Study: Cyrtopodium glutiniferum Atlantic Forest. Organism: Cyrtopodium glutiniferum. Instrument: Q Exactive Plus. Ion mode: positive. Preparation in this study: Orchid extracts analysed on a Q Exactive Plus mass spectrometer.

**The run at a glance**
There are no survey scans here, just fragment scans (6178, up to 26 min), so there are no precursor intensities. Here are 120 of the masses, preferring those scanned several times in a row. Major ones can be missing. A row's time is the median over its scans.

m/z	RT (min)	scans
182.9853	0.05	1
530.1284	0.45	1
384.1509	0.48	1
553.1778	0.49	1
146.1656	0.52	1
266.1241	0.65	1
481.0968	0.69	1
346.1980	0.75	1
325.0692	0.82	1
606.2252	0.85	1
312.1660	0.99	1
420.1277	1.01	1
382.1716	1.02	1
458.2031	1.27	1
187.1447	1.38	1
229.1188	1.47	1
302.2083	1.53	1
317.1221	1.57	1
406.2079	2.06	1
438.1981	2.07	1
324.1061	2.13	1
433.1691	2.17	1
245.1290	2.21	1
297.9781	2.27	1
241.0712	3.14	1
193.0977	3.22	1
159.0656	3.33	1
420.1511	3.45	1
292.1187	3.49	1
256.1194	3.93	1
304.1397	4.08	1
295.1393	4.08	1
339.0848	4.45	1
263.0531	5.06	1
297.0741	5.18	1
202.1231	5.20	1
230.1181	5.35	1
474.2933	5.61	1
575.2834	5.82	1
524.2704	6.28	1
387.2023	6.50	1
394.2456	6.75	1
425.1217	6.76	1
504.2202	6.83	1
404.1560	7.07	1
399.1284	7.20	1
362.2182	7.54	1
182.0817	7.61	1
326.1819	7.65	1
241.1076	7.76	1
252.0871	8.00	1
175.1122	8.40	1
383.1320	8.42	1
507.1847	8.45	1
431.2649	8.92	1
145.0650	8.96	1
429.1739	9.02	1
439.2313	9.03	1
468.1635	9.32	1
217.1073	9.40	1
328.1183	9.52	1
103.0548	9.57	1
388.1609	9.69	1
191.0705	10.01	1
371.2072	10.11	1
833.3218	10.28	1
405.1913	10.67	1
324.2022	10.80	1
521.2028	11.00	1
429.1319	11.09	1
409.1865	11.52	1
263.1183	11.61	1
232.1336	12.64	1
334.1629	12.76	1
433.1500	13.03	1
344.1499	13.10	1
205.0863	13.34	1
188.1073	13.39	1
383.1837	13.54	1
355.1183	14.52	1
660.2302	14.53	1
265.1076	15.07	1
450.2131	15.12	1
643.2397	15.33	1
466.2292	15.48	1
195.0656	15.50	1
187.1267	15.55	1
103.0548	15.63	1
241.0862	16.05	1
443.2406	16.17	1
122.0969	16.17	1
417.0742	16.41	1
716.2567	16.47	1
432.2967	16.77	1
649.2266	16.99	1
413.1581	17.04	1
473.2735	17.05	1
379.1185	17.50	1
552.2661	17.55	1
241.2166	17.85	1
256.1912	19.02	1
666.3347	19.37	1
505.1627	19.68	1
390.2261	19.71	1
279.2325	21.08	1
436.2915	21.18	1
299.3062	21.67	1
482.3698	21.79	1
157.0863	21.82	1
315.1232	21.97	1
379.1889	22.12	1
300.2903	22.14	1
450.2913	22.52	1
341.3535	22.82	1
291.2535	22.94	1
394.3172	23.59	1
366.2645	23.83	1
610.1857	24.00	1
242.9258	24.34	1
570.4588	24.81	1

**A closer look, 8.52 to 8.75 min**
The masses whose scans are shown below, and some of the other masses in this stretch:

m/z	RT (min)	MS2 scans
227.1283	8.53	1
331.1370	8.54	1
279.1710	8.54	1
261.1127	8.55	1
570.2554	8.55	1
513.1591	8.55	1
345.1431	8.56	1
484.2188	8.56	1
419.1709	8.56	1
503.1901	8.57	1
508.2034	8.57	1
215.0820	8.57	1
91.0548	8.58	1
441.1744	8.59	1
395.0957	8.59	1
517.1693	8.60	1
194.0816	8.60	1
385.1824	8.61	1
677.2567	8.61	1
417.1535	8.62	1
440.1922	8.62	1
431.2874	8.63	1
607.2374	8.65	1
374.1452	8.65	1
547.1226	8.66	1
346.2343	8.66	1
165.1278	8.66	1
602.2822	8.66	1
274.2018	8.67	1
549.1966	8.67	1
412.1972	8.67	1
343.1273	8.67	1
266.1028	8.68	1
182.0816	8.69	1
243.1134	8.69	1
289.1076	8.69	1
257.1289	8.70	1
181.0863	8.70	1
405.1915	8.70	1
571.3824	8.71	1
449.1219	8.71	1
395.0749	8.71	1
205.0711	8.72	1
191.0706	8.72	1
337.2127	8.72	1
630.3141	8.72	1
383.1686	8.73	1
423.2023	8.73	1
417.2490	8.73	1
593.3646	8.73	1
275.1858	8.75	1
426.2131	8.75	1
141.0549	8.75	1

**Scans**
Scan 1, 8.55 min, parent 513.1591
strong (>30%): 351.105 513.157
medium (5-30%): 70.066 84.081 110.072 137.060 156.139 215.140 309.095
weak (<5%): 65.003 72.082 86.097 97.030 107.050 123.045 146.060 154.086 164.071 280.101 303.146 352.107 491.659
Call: Small ions: 123.045 C7H7O2+, 110.072 C5H8N3+, 107.050 C7H7O+, 86.097 C5H12N+, 84.081 C5H10N+, 72.082 C4H10N+, 70.066 C4H8N+. Commonly read as 110.072 (histidine immonium), 84.081 (lysine or pipecolate immonium), 70.066 (proline immonium), though other structures fit. No confident formula. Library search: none.

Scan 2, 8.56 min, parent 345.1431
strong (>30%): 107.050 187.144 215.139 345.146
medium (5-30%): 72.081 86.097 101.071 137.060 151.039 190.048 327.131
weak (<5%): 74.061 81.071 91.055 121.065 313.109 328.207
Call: Best ion formula, uncertain: C16H22N2NaO5+. This ion alone may not settle the call. Confidence 0.72.
Peak formulas, by exact mass:
- 72.081 = C4H10N+
- 86.097 = C5H12N+
- 101.071 = C4H9N2O+
- 107.050 = C7H7O+
- 137.060 = C8H9O2+
- 151.039 = C8H7O3+ (C8H15N2NaO2 lost)
- 187.144 = C9H19N2O2+ (C7H3NaO3 lost)
- 190.048 = C8H9NNaO3+ (C8H13NO2 lost)
- 215.139 = C10H19N2O3+ (C6H3NaO2 lost)
- 345.146 = C16H22N2NaO5+ precursor

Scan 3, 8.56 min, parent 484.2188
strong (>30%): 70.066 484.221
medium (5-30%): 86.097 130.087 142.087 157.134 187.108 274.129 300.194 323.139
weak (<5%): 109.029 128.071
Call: Small ions: 157.134 C8H17N2O+, 142.087 C7H12NO2+, 130.087 C6H12NO2+, 86.097 C5H12N+. Commonly read as 86.097 (leucine or isoleucine immonium), though other structures fit. No confident formula. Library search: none.

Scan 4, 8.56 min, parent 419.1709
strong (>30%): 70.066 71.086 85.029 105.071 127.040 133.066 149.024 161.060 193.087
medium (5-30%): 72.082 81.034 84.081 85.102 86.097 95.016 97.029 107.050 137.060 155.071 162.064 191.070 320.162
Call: Small ions: 127.040 C6H7O3+, 107.050 C7H7O+, 105.071 C8H9+, 97.029 C5H5O2+, 86.097 C5H12N+, 85.102 C6H13+, 85.029 C4H5O2+, 84.081 C5H10N+, 81.034 C5H5O+, 72.082 C4H10N+. Commonly read as 86.097 (leucine or isoleucine immonium), though other structures fit. No confident formula. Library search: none.

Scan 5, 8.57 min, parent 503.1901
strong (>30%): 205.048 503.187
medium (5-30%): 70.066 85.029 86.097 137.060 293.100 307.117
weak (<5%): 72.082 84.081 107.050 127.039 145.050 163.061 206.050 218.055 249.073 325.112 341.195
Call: Small ions: 86.097 C5H12N+, 85.029 C4H5O2+, 70.066 C4H8N+. Commonly read as 86.097 (leucine or isoleucine immonium), though other structures fit. No confident formula. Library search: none.

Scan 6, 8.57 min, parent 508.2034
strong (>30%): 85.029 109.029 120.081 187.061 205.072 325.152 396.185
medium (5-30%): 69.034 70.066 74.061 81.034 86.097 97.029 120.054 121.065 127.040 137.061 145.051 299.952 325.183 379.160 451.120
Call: Best ion formula, uncertain: C21H34NO13+. Confidence 0.90.
Peak formulas, by exact mass:
- 69.034 = C4H5O+
- 81.034 = C5H5O+
- 85.029 = C4H5O2+
- 97.029 = C5H5O2+
- 109.029 = C6H5O2+
- 121.065 = C8H9O+
- 127.040 = C6H7O3+
- 137.061 = C8H9O2+
- 145.051 = C6H9O4+
- 187.061 = C8H11O5+
- 205.072 = C8H13O6+
- 325.152 = C13H25O9+ (C8H9NO4 lost)

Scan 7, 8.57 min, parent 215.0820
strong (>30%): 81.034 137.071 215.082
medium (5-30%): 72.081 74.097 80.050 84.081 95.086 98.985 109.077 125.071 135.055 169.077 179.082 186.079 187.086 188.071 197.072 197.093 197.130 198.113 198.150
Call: Composition C12H11N2O2+; not identified further.

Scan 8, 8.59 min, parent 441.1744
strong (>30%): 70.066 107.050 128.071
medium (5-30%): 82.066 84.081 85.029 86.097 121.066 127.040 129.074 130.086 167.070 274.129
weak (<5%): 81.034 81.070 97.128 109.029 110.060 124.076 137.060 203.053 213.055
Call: Small ions: 128.071 C6H10NO2+, 127.040 C6H7O3+, 121.066 C8H9O+, 107.050 C7H7O+, 85.029 C4H5O2+, 84.081 C5H10N+, 82.066 C5H8N+. No confident formula. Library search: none.

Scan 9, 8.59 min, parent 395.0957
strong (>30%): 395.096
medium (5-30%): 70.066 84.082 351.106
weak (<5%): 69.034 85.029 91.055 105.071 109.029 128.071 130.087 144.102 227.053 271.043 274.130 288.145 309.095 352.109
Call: Mass differences fit CO2 to 351.106. Small ions: 144.102 C7H14NO2+, 130.087 C6H12NO2+, 105.071 C8H9+, 84.082 C5H10N+. Commonly read as 84.082 (lysine or pipecolate immonium), though other structures fit. No confident formula. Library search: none.

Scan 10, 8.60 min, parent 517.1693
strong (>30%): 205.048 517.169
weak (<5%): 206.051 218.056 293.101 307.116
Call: Ion C24H30NaO11+, likely [M+Na]+ of C24H30O11; structure open. Confidence 0.78.
Peak formulas, by exact mass:
- 205.048 = C9H10NaO4+
- 293.101 = C13H18NaO6+
- 307.116 = C14H20NaO6+
- 517.169 = C24H30NaO11+ precursor

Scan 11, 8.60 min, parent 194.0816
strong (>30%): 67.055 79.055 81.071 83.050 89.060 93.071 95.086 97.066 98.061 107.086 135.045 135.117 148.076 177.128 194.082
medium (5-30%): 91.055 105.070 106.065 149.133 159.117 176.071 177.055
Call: Best ion formula, uncertain: C10H12NO3+. Confidence 0.79.
Peak formulas, by exact mass:
- 67.055 = C5H7+ (C5H5NO3 lost)
- 79.055 = C6H7+ (C4H5NO3 lost)
- 81.071 = C6H9+ (C4H3NO3 lost)
- 83.050 = C5H7O+ (C5H5NO2 lost)
- 89.060 = C4H9O2+ (C6H3NO lost)
- 91.055 = C7H7+ (C3H5NO3 lost)
- 93.071 = C7H9+ (C3H3NO3 lost)
- 95.086 = C7H11+ (C3HNO3 lost)
- 97.066 = C6H9O+ (C4H3NO2 lost)
- 98.061 = C5H8NO+ (C5H4O2 lost)
- 105.070 = C8H9+ (C2H3NO3 lost)
- 106.065 = C7H8N+ (C3H4O3 lost)
- 107.086 = C8H11+ (C2HNO3 lost)
- 135.045 = C8H7O2+ (C2H5NO lost)
- 148.076 = C9H10NO+ (CH2O2 lost)
- 176.071 = C10H10NO2+ (H2O lost)
- 194.082 = C10H12NO3+ precursor

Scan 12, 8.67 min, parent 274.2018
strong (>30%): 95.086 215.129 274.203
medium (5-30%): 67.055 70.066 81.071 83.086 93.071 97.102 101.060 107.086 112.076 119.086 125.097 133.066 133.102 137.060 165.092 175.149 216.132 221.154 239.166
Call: Ion C14H28NO4+, likely [M+NH4]+ of C14H24O4; structure open. Confidence 0.84.
Peak formulas, by exact mass:
- 67.055 = C5H7+
- 81.071 = C6H9+ (C8H19NO4 lost)
- 83.086 = C6H11+ (C8H17NO4 lost)
- 93.071 = C7H9+
- 95.086 = C7H11+ (C7H17NO4 lost)
- 97.102 = C7H13+ (C7H15NO4 lost)
- 101.060 = C5H9O2+ (C9H19NO2 lost)
- 107.086 = C8H11+
- 119.086 = C9H11+
- 125.097 = C8H13O+ (C6H15NO3 lost)
- 133.066 = C9H9O+
- 133.102 = C10H13+
- 137.060 = C8H9O2+
- 175.149 = C13H19+
- 215.129 = C11H19O4+ (C3H9N lost)
- 221.154 = C14H21O2+ (2 H2O + NH3 lost)
- 239.166 = C14H23O3+ (H2O + NH3 lost)
- 274.203 = C14H28NO4+ precursor

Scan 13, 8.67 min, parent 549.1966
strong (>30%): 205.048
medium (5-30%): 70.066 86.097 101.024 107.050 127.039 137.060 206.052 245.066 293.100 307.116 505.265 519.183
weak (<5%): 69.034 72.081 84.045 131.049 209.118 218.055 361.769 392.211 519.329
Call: Small ions: 127.039 C6H7O3+, 107.050 C7H7O+, 101.024 C4H5O3+, 86.097 C5H12N+, 70.066 C4H8N+. Commonly read as 70.066 (proline immonium), though other structures fit. No confident formula. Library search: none.

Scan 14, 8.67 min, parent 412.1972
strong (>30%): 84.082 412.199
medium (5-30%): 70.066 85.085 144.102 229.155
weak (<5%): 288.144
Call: Ion C20H30NO8+, likely [M+H]+ of C20H29NO8; structure open. Confidence 0.83.
Peak formulas, by exact mass:
- 70.066 = C4H8N+
- 84.082 = C5H10N+
- 144.102 = C7H14NO2+
- 412.199 = C20H30NO8+ precursor

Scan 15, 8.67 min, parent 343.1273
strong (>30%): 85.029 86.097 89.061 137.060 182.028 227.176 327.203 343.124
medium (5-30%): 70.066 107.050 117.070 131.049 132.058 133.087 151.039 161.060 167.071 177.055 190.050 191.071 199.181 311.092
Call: Small ions: 167.071 C9H11O3+, 151.039 C8H7O3+, 133.087 C6H13O3+, 131.049 C9H7O+, 117.070 C9H9+, 107.050 C7H7O+, 89.061 C4H9O2+, 86.097 C5H12N+, 85.029 C4H5O2+, 70.066 C4H8N+. Commonly read as 133.087 (polyethylene glycol unit), 89.061 (polyethylene glycol unit), 86.097 (leucine or isoleucine immonium), though other structures fit. No confident formula. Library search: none.

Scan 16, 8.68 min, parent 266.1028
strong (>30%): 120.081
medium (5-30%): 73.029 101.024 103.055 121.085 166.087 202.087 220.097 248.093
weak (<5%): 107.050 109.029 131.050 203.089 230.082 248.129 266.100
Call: [M+H]+ of C13H15NO5, probably N-succinyl-phenylalanine, O=C(O)CCC(=O)NC(Cc1ccccc1)C(=O)O. Confidence 0.73. Likely class: Carboxylic acids and derivatives.
Peak formulas, by exact mass:
- 73.029 = C3H5O2+ (C10H11NO3 lost)
- 101.024 = C4H5O3+ (C9H11NO2 lost)
- 103.055 = C8H7+ (C5H9NO5 lost)
- 107.050 = C7H7O+ (C6H9NO4 lost)
- 120.081 = C8H10N+ phenylalanine immonium
- 131.050 = C9H7O+ (C4H9NO4 lost)
- 166.087 = C9H12NO2+ (C4H4O3 lost)
- 202.087 = C12H12NO2+ (CH2O2 + H2O lost)
- 220.097 = C12H14NO3+ (CH2O2 lost)
- 248.093 = C13H14NO4+ (H2O lost)
Possible structures for C13H15NO5 [M+H]+ (probability):
- 73% N-succinyl-phenylalanine, O=C(O)CCC(=O)NC(Cc1ccccc1)C(=O)O
- 27% other

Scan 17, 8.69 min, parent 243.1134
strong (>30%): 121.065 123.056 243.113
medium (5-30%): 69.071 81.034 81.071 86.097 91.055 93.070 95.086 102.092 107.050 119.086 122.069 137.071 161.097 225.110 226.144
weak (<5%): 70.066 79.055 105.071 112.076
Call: Composition C14H15N2O2+; not identified further. May be an in-source fragment. Confidence 0.96.
Peak formulas, by exact mass:
- 69.071 = C5H9+ (C9H6N2O2 lost)
- 70.066 = C4H8N+ (C10H7NO2 lost)
- 79.055 = C6H7+ (C8H8N2O2 lost)
- 81.034 = C5H5O+ (C9H10N2O lost)
- 81.071 = C6H9+ (C8H6N2O2 lost)
- 91.055 = C7H7+ (C7H8N2O2 lost)
- 93.070 = C7H9+ (C7H6N2O2 lost)
- 95.086 = C7H11+ (C7H4N2O2 lost)
- 105.071 = C8H9+ (C6H6N2O2 lost)
- 107.050 = C7H7O+ (C7H8N2O lost)
- 112.076 = C6H10NO+ (C8H5NO lost)
- 119.086 = C9H11+ (C5H4N2O2 lost)
- 121.065 = C8H9O+ (C6H6N2O lost)
- 123.056 = C6H7N2O+ (C8H8O lost)
- 137.071 = C7H9N2O+ (C7H6O lost)
- 161.097 = C11H13O+ (C3H2N2O lost)
- 243.113 = C14H15N2O2+ precursor

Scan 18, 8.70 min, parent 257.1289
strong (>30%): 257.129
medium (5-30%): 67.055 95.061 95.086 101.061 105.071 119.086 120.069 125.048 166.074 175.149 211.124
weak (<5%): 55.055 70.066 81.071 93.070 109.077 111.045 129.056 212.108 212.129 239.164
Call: Composition C15H17N2O2+; not identified further. Confidence 0.95.
Peak formulas, by exact mass:
- 55.055 = C4H7+
- 67.055 = C5H7+ (C10H10N2O2 lost)
- 70.066 = C4H8N+ (C11H9NO2 lost)
- 81.071 = C6H9+ (C9H8N2O2 lost)
- 93.070 = C7H9+ (C8H8N2O2 lost)
- 95.061 = C5H7N2+ (C10H10O2 lost)
- 95.086 = C7H11+ (C8H6N2O2 lost)
- 101.061 = C5H9O2+ (C10H8N2 lost)
- 105.071 = C8H9+ (C7H8N2O2 lost)
- 109.077 = C6H9N2+ (C9H8O2 lost)
- 111.045 = C6H7O2+ (C9H10N2 lost)
- 119.086 = C9H11+ (C6H6N2O2 lost)
- 120.069 = C7H8N2+•
- 125.048 = C6H7NO2+•
- 166.074 = C8H10N2O2+•
- 211.124 = C14H15N2+ (CH2O2 lost)
- 212.108 = C14H14NO+ (CH3NO lost)
- 257.129 = C15H17N2O2+ precursor

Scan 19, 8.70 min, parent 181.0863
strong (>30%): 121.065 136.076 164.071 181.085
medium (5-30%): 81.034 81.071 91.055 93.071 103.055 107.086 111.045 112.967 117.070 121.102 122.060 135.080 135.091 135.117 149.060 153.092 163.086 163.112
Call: Composition C10H13O3+; not identified further. Some main peaks are unassigned, so the spectrum may be mixed.

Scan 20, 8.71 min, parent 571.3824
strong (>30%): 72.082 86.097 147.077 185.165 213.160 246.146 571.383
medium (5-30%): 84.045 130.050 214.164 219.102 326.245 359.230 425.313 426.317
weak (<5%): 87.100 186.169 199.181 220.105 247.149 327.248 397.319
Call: Ion C27H51N6O7+, likely [M+H]+ of C27H50N6O7; structure open. Confidence 0.99. Likely class: Carboxylic acids and derivatives.
Peak formulas, by exact mass:
- 72.082 = C4H10N+
- 84.045 = C4H6NO+
- 86.097 = C5H12N+
- 130.050 = C5H8NO3+
- 147.077 = C5H11N2O3+
- 185.165 = C10H21N2O+
- 213.160 = C11H21N2O2+
- 219.102 = C13H15O3+
- 220.105 = C6H14N5O4+
- 246.146 = C10H20N3O4+
- 326.245 = C17H32N3O3+
- 359.230 = C16H31N4O5+
- 397.319 = C21H41N4O3+ (C6H10N2O4 lost)
- 425.313 = C22H41N4O4+ (C5H10N2O3 lost)
- 571.383 = C27H51N6O7+ precursor

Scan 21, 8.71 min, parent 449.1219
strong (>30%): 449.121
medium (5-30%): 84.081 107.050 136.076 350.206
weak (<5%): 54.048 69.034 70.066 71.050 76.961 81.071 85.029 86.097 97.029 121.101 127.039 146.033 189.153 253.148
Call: Small ions: 127.039 C6H7O3+, 107.050 C7H7O+, 97.029 C5H5O2+, 86.097 C5H12N+, 84.081 C5H10N+, 71.050 C4H7O+, 70.066 C4H8N+, 69.034 C4H5O+. Commonly read as 86.097 (leucine or isoleucine immonium), 84.081 (lysine or pipecolate immonium), 70.066 (proline immonium), though other structures fit. No confident formula. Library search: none.

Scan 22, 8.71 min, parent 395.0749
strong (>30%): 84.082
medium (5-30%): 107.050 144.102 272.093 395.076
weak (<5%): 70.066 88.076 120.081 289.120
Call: Small ions: 144.102 C7H14NO2+, 107.050 C7H7O+, 84.082 C5H10N+. Commonly read as 84.082 (lysine or pipecolate immonium), though other structures fit. No confident formula. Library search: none.

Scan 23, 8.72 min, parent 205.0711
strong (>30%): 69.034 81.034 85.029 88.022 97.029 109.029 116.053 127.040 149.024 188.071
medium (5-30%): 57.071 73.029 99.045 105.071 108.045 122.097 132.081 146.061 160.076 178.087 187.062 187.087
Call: Composition C8H13O6+; not identified further.

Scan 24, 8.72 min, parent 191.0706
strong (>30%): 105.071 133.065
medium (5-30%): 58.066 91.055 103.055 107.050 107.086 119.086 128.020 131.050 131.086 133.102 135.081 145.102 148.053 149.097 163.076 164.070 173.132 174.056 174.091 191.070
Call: Composition C11H11O3+; not identified further. Confidence 1.00.
Peak formulas, by exact mass:
- 91.055 = C7H7+ (C4H4O3 lost)
- 103.055 = C8H7+ (C3H4O3 lost)
- 105.071 = C8H9+ (C3H2O3 lost)
- 107.050 = C7H7O+ (C4H4O2 lost)
- 107.086 = C8H11+ (C3O3 lost)
- 119.086 = C9H11+ (C2O3 lost)
- 131.050 = C9H7O+ (C2H4O2 lost)
- 133.065 = C9H9O+ (C2H2O2 lost)
- 135.081 = C9H11O+ (C2O2 lost)
- 148.053 = C9H8O2+•
- 163.076 = C10H11O2+ (CO lost)
- 191.070 = C11H11O3+ precursor

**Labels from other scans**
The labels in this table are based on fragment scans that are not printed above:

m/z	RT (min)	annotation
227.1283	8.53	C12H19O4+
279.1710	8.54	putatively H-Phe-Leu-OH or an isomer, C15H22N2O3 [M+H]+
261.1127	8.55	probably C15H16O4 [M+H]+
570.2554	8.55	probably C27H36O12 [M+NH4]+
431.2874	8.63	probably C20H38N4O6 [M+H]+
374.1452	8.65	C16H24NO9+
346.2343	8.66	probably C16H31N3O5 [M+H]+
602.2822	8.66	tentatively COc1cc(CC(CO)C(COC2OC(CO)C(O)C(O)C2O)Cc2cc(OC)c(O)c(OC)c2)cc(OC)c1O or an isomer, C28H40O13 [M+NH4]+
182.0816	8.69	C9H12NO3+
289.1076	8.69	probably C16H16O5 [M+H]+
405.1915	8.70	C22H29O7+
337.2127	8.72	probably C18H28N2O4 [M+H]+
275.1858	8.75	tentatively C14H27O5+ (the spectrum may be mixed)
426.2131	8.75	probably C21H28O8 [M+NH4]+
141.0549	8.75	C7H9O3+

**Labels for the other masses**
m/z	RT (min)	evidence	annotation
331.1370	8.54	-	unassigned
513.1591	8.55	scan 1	unassigned
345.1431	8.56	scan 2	tentatively C16H22N2NaO5+
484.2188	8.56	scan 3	unassigned
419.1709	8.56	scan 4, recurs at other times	unassigned (perhaps background, or a peak's tail)
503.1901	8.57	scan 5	unassigned
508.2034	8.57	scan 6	tentatively C21H34NO13+
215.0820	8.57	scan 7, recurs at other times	probably C12H11N2O2+ (perhaps background, or a peak's tail)
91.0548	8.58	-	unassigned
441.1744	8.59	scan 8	unassigned
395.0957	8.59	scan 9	unassigned
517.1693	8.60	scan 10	probably C24H30O11 [M+Na]+
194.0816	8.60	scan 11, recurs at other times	tentatively C10H12NO3+ (perhaps background, or a peak's tail)
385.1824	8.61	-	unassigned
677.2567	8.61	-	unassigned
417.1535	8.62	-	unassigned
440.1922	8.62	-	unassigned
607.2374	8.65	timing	probably [M+Na]+ of the molecule that gives 602.2822 (C28H40O13)
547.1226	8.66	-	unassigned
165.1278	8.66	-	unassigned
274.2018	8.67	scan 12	probably C14H24O4 [M+NH4]+
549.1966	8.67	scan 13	unassigned
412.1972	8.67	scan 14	probably C20H29NO8 [M+H]+
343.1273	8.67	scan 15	unassigned
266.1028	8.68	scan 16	likely N-succinyl-phenylalanine, C13H15NO5 [M+H]+
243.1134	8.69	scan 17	C14H15N2O2+
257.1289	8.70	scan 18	C15H17N2O2+
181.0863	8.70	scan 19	probably C10H13O3+ (the spectrum may be mixed)
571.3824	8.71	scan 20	probably C27H50N6O7 [M+H]+
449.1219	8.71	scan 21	unassigned
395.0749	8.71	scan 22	unassigned
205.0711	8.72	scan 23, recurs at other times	probably C8H13O6+ (perhaps background, or a peak's tail)
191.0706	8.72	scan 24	C11H11O3+
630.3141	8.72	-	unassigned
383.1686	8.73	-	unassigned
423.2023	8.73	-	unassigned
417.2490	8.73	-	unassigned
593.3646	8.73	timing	probably [M+Na]+ of the molecule that gives 571.3824 (C27H50N6O7)

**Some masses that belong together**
- At 8.66 min, 2 masses probably come from one molecule, tentatively COc1cc(CC(CO)C(COC2OC(CO)C(O)C(O)C2O)Cc2cc(OC)c(O)c(OC)c2)cc(OC)c1O or an isomer (C28H40O13): 602.2822 [M+NH4]+ and 607.2374 [M+Na]+.
- At 8.71 min, 2 masses probably come from one molecule, C27H50N6O7: 571.3824 [M+H]+ and 593.3646 [M+Na]+.